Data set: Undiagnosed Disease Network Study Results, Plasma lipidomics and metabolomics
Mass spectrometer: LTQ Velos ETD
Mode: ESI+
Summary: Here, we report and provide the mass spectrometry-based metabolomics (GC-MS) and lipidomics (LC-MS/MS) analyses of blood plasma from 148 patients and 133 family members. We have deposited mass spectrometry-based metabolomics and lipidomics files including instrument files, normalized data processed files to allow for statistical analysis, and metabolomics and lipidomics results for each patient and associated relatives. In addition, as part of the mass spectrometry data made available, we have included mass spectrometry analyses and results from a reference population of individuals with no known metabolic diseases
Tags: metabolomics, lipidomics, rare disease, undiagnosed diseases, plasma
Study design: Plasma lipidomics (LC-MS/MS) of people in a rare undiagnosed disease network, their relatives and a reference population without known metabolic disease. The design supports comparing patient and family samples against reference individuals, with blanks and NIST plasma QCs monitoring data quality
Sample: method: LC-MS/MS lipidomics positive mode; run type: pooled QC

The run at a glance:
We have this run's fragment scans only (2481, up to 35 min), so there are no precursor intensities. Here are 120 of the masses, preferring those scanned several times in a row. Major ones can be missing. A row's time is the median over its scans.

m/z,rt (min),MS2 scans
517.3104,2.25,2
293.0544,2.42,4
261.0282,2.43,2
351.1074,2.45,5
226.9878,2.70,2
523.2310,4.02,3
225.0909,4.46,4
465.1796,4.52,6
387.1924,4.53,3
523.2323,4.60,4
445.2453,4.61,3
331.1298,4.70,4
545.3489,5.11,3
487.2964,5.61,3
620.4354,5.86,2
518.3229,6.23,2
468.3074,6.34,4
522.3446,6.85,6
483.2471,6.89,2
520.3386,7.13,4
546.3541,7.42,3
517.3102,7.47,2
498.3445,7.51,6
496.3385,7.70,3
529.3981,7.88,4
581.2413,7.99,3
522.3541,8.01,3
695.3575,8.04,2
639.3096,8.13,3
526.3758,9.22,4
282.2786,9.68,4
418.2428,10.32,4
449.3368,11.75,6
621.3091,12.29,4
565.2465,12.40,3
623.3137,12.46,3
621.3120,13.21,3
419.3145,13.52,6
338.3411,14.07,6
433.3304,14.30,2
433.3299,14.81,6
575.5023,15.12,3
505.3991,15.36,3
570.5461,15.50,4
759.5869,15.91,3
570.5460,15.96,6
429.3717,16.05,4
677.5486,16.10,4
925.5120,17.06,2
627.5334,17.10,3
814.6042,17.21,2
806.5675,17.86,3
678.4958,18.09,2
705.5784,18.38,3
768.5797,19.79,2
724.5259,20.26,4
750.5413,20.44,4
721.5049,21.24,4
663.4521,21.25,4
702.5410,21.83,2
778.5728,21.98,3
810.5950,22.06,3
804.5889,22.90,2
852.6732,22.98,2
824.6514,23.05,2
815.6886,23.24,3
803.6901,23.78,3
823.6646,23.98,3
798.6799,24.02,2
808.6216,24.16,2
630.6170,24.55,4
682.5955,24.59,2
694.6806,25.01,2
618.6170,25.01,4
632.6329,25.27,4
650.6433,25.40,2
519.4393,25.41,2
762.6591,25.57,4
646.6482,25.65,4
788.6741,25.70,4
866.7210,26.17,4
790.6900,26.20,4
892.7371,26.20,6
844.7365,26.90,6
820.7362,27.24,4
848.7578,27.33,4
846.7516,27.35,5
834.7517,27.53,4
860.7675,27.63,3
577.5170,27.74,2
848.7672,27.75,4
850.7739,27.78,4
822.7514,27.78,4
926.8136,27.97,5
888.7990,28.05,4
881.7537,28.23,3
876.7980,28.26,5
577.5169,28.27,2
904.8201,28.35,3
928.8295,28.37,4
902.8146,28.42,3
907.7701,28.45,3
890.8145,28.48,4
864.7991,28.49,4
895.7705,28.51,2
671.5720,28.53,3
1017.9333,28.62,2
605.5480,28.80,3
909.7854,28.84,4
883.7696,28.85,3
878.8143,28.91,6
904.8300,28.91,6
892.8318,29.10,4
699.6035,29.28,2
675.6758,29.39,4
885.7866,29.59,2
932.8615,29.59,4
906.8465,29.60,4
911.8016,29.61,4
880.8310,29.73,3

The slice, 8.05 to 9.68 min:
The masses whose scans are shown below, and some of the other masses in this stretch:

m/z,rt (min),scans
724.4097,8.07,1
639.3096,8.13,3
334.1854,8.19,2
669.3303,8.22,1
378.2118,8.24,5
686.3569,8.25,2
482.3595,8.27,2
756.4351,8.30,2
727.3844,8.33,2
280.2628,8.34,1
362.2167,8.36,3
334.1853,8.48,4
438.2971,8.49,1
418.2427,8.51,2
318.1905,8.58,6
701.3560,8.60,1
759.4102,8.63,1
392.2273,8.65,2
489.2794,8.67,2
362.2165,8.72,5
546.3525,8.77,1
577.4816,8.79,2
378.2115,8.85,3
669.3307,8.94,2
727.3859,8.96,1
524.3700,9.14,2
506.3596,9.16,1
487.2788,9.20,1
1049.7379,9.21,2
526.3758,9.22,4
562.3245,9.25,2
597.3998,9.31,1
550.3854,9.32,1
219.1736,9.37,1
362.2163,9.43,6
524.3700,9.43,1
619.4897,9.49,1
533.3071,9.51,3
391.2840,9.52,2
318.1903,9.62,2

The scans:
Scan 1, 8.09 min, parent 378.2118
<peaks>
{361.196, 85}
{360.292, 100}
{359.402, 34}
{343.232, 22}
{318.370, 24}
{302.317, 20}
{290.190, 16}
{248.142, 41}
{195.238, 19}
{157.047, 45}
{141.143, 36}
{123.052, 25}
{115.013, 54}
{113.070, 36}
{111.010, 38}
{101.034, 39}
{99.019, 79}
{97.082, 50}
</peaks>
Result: Low-mass fragments fit 101.034 C3H5N2O2+, 99.019 C3H3N2O2+.

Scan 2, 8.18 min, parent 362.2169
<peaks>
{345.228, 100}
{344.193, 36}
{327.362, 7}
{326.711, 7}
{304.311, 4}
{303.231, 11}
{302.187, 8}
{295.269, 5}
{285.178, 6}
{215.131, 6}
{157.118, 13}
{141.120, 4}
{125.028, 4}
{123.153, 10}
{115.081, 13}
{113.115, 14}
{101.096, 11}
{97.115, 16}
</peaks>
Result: Composition C17H32NO7+; not identified further. This scan alone may not settle the call.

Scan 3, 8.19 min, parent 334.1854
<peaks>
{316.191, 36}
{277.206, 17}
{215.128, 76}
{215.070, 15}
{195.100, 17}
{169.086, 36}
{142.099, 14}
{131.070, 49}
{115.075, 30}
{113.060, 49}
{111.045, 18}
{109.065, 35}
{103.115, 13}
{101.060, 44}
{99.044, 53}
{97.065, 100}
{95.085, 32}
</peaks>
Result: Ion formula probably C15H28NO7+. This spectrum alone may not be enough to confirm it. (p = 0.81).
Peak assignments: 215.128 C11H19O4+; 169.086 C9H13O3+; 131.070 C6H11O3+; 115.075 C6H11O2+; 113.060 C6H9O2+; 109.065 C7H9O+; 101.060 C5H9O2+; 99.044 C5H7O2+; 97.065 C6H9O+; 95.085 C7H11+

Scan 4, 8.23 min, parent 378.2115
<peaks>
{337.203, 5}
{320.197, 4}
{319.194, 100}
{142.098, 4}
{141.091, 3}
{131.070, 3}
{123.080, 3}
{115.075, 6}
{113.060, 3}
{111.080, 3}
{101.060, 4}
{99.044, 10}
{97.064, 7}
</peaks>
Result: Ion formula probably C17H32NO8+. This spectrum alone may not be enough to confirm it. Much of the strong signal is not assigned to this ion.

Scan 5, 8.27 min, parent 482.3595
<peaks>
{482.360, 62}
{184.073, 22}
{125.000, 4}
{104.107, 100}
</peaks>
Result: Likely the lipid LPC O-16:0 (C24H52NO6P, [M+H]+). (p = 0.84).
Peak assignments: 482.360 C24H53NO6P+ (precursor); 184.073 C5H15NO4P+; 125.000 C2H6O4P+; 104.107 C5H14NO+

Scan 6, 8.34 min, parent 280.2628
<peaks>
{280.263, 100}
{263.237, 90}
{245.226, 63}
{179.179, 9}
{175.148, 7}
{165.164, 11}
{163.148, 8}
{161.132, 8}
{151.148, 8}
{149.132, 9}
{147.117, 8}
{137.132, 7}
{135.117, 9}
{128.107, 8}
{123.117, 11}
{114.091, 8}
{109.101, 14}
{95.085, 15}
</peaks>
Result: Composition C18H34NO+; not identified further. (p = 1.00).
Peak assignments: 280.263 C18H34NO+ (precursor); 263.237 C18H31O+; 245.226 C18H29+; 179.179 C13H23+; 165.164 C12H21+; 163.148 C12H19+; 151.148 C11H19+; 149.132 C11H17+; 147.117 C11H15+; 137.132 C10H17+; 135.117 C10H15+; 128.107 C7H14NO+; 123.117 C9H15+; 114.091 C6H12NO+; 109.101 C8H13+; 95.085 C7H11+

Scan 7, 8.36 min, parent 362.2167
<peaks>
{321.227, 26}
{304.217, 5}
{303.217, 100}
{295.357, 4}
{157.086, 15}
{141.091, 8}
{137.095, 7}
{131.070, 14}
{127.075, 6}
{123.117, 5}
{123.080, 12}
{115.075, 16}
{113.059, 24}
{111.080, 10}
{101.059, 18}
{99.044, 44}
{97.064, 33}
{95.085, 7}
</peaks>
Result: Ion C17H32NO7+, likely [M+NH4]+ of C17H28O7; structure open. This scan alone may not settle the call. (p = 0.75).
Peak assignments: 303.217 C16H31O5+; 157.086 C8H13O3+; 141.091 C8H13O2+; 137.095 C9H13O+; 131.070 C6H11O3+; 127.075 C7H11O2+; 123.117 C9H15+; 123.080 C8H11O+; 115.075 C6H11O2+; 113.059 C6H9O2+; 111.080 C7H11O+; 101.059 C5H9O2+; 99.044 C5H7O2+; 97.064 C6H9O+; 95.085 C7H11+

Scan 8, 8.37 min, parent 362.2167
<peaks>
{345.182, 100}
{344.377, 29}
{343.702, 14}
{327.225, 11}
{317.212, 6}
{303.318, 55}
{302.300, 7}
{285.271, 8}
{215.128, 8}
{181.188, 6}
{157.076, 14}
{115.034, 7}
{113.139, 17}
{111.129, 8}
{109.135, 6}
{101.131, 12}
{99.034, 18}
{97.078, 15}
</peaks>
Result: Composition C17H32NO7+; not identified further. This scan alone may not settle the call.

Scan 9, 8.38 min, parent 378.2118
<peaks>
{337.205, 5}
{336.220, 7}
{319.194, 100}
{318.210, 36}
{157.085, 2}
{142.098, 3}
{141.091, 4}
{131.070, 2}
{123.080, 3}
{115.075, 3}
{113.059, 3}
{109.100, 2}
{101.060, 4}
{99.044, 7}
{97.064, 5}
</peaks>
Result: Ion formula probably C17H32NO8+. This spectrum alone may not be enough to confirm it. Much of the strong signal is not assigned to this ion.

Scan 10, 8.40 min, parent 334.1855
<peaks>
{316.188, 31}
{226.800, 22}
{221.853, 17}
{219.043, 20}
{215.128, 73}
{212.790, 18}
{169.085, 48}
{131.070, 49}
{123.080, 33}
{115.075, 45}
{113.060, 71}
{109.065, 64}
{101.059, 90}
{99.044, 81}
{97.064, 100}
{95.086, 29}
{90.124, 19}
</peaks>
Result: Ion formula probably C15H28NO7+. This spectrum alone may not be enough to confirm it. (p = 0.80).
Peak assignments: 215.128 C11H19O4+; 169.085 C9H13O3+; 131.070 C6H11O3+; 123.080 C8H11O+; 115.075 C6H11O2+; 113.060 C6H9O2+; 109.065 C7H9O+; 101.059 C5H9O2+; 99.044 C5H7O2+; 97.064 C6H9O+; 95.086 C7H11+

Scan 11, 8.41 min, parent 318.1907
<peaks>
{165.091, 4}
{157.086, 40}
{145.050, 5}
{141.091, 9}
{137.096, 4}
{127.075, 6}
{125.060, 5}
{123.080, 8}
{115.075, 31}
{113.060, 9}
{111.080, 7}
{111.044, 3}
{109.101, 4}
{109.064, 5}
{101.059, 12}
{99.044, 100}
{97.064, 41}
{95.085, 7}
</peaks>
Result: Ion C15H28NO6+, likely [M+NH4]+ of C15H24O6; structure open. (p = 0.87).
Chance of each structure for C15H24O6 [M+NH4]+: CC=COC1C(C2COC(C)(C)O2)OC2OC(C)(C)OC21: 0.11; other: 0.89
Peak assignments: 157.086 C8H13O3+; 145.050 C6H9O4+; 141.091 C8H13O2+; 127.075 C7H11O2+; 125.060 C7H9O2+; 123.080 C8H11O+; 115.075 C6H11O2+; 113.060 C6H9O2+; 111.080 C7H11O+; 109.101 C8H13+; 109.064 C7H9O+; 101.059 C5H9O2+; 99.044 C5H7O2+; 97.064 C6H9O+; 95.085 C7H11+

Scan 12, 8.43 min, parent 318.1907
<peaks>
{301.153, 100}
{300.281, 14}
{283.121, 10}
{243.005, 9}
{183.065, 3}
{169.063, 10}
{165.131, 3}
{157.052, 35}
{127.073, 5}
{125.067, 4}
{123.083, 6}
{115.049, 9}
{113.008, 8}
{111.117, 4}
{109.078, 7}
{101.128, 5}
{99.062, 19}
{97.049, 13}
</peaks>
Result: Composition C15H28NO6+; not identified further. This scan alone may not settle the call.

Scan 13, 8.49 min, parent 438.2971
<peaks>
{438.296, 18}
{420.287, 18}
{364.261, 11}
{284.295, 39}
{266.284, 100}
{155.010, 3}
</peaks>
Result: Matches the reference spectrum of LPE O-16:1: C21H44NO6P, ion [M+H]+.
Peak assignments: 438.296 C21H45NO6P+ (precursor); 420.287 C21H43NO5P+; 364.261 C18H39NO4P+; 284.295 C18H38NO+; 266.284 C18H36N+; 155.010 C3H8O5P+

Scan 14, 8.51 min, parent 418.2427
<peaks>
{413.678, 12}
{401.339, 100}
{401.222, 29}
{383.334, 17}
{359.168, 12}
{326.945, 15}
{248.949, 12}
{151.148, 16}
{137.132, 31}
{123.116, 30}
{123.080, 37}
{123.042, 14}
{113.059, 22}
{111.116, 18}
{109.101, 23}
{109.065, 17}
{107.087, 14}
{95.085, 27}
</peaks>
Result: Low-mass fragments fit 151.148 C11H19+, 137.132 C10H17+, 123.116 C9H15+, 123.080 C8H11O+, 111.116 C8H15+, 109.101 C8H13+, 109.065 C7H9O+, 95.085 C7H11+.

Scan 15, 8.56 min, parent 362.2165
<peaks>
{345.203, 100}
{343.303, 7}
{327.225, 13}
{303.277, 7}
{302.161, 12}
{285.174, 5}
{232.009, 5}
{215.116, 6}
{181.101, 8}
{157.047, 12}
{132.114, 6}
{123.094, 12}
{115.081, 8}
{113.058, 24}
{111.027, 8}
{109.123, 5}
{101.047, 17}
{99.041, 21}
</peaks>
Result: Composition C17H32NO7+; not identified further. This scan alone may not settle the call.

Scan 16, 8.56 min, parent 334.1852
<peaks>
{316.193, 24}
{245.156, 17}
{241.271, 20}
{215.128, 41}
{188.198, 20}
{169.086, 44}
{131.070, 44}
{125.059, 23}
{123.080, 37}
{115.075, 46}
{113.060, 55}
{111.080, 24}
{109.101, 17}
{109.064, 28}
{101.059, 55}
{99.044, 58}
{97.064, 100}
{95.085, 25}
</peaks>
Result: Ion formula probably C15H28NO7+. This spectrum alone may not be enough to confirm it. (p = 0.82).
Peak assignments: 215.128 C11H19O4+; 169.086 C9H13O3+; 131.070 C6H11O3+; 125.059 C7H9O2+; 123.080 C8H11O+; 115.075 C6H11O2+; 113.060 C6H9O2+; 111.080 C7H11O+; 109.101 C8H13+; 109.064 C7H9O+; 101.059 C5H9O2+; 99.044 C5H7O2+; 97.064 C6H9O+; 95.085 C7H11+

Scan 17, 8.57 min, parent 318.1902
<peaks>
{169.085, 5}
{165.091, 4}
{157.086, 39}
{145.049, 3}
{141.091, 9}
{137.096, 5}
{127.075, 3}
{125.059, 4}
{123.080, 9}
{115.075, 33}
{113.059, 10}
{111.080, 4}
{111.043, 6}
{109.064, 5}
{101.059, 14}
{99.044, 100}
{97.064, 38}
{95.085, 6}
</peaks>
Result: Ion C15H28NO6+, likely [M+NH4]+ of C15H24O6; structure open. (p = 0.88).
Chance of each structure for C15H24O6 [M+NH4]+: CC=COC1C(C2COC(C)(C)O2)OC2OC(C)(C)OC21: 0.11; other: 0.89
Peak assignments: 169.085 C9H13O3+; 157.086 C8H13O3+; 141.091 C8H13O2+; 137.096 C9H13O+; 123.080 C8H11O+; 115.075 C6H11O2+; 113.059 C6H9O2+; 111.043 C6H7O2+; 109.064 C7H9O+; 101.059 C5H9O2+; 99.044 C5H7O2+; 97.064 C6H9O+; 95.085 C7H11+

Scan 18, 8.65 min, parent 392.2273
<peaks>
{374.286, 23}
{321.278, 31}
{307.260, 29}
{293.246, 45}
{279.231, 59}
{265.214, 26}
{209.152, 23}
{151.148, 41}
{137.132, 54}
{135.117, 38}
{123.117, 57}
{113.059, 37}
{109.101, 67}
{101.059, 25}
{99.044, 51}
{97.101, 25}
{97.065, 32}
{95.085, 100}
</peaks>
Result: Ion formula probably C18H34NO8+. This scan alone may not settle the call. (p = 0.77).
Peak assignments: 151.148 C11H19+; 137.132 C10H17+; 135.117 C10H15+; 123.117 C9H15+; 113.059 C6H9O2+; 109.101 C8H13+; 101.059 C5H9O2+; 99.044 C5H7O2+; 97.101 C7H13+; 97.065 C6H9O+; 95.085 C7H11+

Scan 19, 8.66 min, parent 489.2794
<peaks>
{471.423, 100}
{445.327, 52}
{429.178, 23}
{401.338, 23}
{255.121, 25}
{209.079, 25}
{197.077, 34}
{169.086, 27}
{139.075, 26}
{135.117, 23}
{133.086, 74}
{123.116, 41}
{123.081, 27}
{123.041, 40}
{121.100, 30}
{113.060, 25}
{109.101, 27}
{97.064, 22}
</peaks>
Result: Ion formula probably C26H42NaO7+. This scan alone may not settle the call. (p = 0.57).
Peak assignments: 255.121 C11H20NaO5+; 209.079 C9H14NaO4+; 169.086 C9H13O3+; 139.075 C8H11O2+; 135.117 C10H15+; 123.116 C9H15+; 123.081 C8H11O+; 123.041 C5H8NaO2+; 121.100 C9H13+; 113.060 C6H9O2+; 109.101 C8H13+; 97.064 C6H9O+

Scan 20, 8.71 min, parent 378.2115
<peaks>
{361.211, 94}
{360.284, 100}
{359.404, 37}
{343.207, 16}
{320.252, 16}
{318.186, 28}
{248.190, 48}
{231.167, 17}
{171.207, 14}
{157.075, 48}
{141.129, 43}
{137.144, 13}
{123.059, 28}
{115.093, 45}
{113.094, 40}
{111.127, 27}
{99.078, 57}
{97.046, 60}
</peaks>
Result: Ion formula probably C17H32NO8+. This scan alone may not settle the call.

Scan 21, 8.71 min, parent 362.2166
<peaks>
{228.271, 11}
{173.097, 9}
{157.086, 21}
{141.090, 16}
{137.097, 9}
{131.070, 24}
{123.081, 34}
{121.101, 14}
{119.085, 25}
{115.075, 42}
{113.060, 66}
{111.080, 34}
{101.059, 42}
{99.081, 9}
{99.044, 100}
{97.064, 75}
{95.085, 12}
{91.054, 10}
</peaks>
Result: Ion C17H32NO7+, likely [M+NH4]+ of C17H28O7; structure open. (p = 0.79).
Peak assignments: 157.086 C8H13O3+; 141.090 C8H13O2+; 137.097 C9H13O+; 131.070 C6H11O3+; 123.081 C8H11O+; 121.101 C9H13+; 119.085 C9H11+; 115.075 C6H11O2+; 113.060 C6H9O2+; 111.080 C7H11O+; 101.059 C5H9O2+; 99.081 C6H11O+; 99.044 C5H7O2+; 97.064 C6H9O+; 95.085 C7H11+; 91.054 C7H7+

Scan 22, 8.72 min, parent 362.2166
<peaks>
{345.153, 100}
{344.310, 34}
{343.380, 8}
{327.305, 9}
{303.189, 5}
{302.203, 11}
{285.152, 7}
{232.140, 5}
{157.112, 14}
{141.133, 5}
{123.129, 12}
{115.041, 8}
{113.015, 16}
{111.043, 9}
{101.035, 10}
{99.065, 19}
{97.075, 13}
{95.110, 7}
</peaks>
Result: Composition C17H32NO7+; not identified further. This scan alone may not settle the call.

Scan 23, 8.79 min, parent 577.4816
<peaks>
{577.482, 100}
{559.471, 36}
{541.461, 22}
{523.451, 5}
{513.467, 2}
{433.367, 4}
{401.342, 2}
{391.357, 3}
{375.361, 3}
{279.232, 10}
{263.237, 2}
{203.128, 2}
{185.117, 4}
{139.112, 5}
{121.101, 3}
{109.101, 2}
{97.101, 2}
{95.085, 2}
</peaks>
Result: Composition C36H65O5+; not identified further. (p = 0.98).
Peak assignments: 577.482 C36H65O5+ (precursor); 559.471 C36H63O4+; 541.461 C36H61O3+; 523.451 C36H59O2+; 513.467 C35H61O2+; 433.367 C28H49O3+; 401.342 C27H45O2+; 391.357 C26H47O2+; 375.361 C26H47O+; 279.232 C18H31O2+; 263.237 C18H31O+; 203.128 C10H19O4+; 185.117 C10H17O3+; 139.112 C9H15O+; 121.101 C9H13+; 109.101 C8H13+; 97.101 C7H13+; 95.085 C7H11+

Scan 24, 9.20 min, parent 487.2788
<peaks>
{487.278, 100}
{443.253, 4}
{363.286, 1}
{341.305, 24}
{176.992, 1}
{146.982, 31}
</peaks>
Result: Ion C23H45NaO7P+, likely [M+Na]+ of C23H45O7P; structure open. (p = 0.90). Likely class: Glycerophospholipids.
Chance of each structure for C23H45O7P [M+Na]+: CCCCCCCCCCCCCCCCCC(=O)OCC(O)COP1(=O)OCCO1 (in silico): 0.19; other: 0.81
Peak assignments: 487.278 C23H45NaO7P+ (precursor); 443.253 C21H41NaO6P+; 341.305 C21H41O3+; 146.982 C2H5NaO4P+

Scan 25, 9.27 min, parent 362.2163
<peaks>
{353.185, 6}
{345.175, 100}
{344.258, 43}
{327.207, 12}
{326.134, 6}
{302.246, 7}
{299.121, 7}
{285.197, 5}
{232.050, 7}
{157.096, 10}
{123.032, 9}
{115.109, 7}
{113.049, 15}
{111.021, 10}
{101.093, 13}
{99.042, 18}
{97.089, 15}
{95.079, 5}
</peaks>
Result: Composition C17H32NO7+; not identified further. This scan alone may not settle the call.

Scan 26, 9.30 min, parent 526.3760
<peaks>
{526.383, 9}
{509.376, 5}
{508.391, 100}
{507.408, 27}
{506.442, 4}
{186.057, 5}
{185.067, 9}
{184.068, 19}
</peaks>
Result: Ion formula probably C26H55NO7P+. What was isolated is the M+2 isotope of that ion.

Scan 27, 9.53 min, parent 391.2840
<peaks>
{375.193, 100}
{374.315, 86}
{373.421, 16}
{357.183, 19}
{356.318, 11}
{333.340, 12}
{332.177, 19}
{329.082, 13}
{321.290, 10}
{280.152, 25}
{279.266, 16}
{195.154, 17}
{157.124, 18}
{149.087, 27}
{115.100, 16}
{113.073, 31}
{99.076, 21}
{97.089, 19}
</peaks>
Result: Ion formula probably C24H39O4+. This scan alone may not settle the call.

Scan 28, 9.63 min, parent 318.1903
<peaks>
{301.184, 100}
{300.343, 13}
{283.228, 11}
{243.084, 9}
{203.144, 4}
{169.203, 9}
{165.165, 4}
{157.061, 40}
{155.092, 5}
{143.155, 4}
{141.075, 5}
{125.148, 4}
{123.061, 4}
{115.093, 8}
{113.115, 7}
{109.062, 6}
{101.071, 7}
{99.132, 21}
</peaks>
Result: Composition C15H28NO6+; not identified further. This scan alone may not settle the call. Much of the strong signal is not assigned to this ion.

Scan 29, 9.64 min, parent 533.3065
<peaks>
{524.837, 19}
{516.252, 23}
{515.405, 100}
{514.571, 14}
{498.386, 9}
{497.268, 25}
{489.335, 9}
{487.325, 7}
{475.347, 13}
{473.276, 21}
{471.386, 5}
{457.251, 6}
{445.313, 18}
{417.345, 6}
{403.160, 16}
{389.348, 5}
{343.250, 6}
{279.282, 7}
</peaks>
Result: Ion formula probably C28H46NaO8+. This scan alone may not settle the call.

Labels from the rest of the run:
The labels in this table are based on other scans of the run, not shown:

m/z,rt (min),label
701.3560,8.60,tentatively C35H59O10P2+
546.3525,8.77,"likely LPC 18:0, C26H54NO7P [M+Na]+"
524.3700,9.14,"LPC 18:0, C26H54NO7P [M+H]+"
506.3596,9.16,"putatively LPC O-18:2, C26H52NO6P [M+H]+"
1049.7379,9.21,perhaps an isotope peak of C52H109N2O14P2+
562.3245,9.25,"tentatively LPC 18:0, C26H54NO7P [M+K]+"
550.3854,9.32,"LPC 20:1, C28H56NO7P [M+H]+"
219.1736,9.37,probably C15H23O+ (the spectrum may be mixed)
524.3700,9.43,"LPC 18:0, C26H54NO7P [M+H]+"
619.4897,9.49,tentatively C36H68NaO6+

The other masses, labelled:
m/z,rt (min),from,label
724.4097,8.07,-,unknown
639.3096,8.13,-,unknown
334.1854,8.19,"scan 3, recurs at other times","tentatively C15H28NO7+ (perhaps background, or a peak's tail)"
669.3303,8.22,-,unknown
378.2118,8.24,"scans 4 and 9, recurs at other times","tentatively C17H32NO8+ (the spectrum may be mixed) (perhaps background, or a peak's tail)"
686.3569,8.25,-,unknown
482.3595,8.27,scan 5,"likely LPC O-16:0, C24H52NO6P [M+H]+"
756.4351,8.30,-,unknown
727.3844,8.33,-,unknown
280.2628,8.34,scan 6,C18H34NO+
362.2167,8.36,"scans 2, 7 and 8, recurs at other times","probably C17H28O7 [M+NH4]+ (perhaps background, or a peak's tail)"
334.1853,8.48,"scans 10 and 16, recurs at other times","tentatively C15H28NO7+ (perhaps background, or a peak's tail)"
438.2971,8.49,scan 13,"putatively LPE O-16:1, C21H44NO6P [M+H]+"
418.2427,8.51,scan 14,unknown
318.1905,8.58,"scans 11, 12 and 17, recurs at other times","probably C15H24O6 [M+NH4]+ (perhaps background, or a peak's tail)"
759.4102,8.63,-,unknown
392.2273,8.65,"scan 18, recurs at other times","tentatively C18H34NO8+ (perhaps background, or a peak's tail)"
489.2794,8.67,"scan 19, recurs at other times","tentatively C26H42NaO7+ (perhaps background, or a peak's tail)"
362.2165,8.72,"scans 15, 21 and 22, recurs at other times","probably C17H28O7 [M+NH4]+ (perhaps background, or a peak's tail)"
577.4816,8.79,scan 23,C36H65O5+
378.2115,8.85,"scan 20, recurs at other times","tentatively C17H32NO8+ (perhaps background, or a peak's tail)"
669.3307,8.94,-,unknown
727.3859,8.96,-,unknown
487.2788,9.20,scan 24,probably C23H45O7P [M+Na]+
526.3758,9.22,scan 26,perhaps an isotope peak of C26H55NO7P+
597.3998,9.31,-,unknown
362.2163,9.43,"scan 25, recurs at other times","probably C17H32NO7+ (perhaps background, or a peak's tail)"
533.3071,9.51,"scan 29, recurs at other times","tentatively C28H46NaO8+ (perhaps background, or a peak's tail)"
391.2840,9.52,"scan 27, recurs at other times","tentatively C24H39O4+ (perhaps background, or a peak's tail)"
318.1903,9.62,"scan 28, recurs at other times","probably C15H28NO6+ (the spectrum may be mixed) (perhaps background, or a peak's tail)"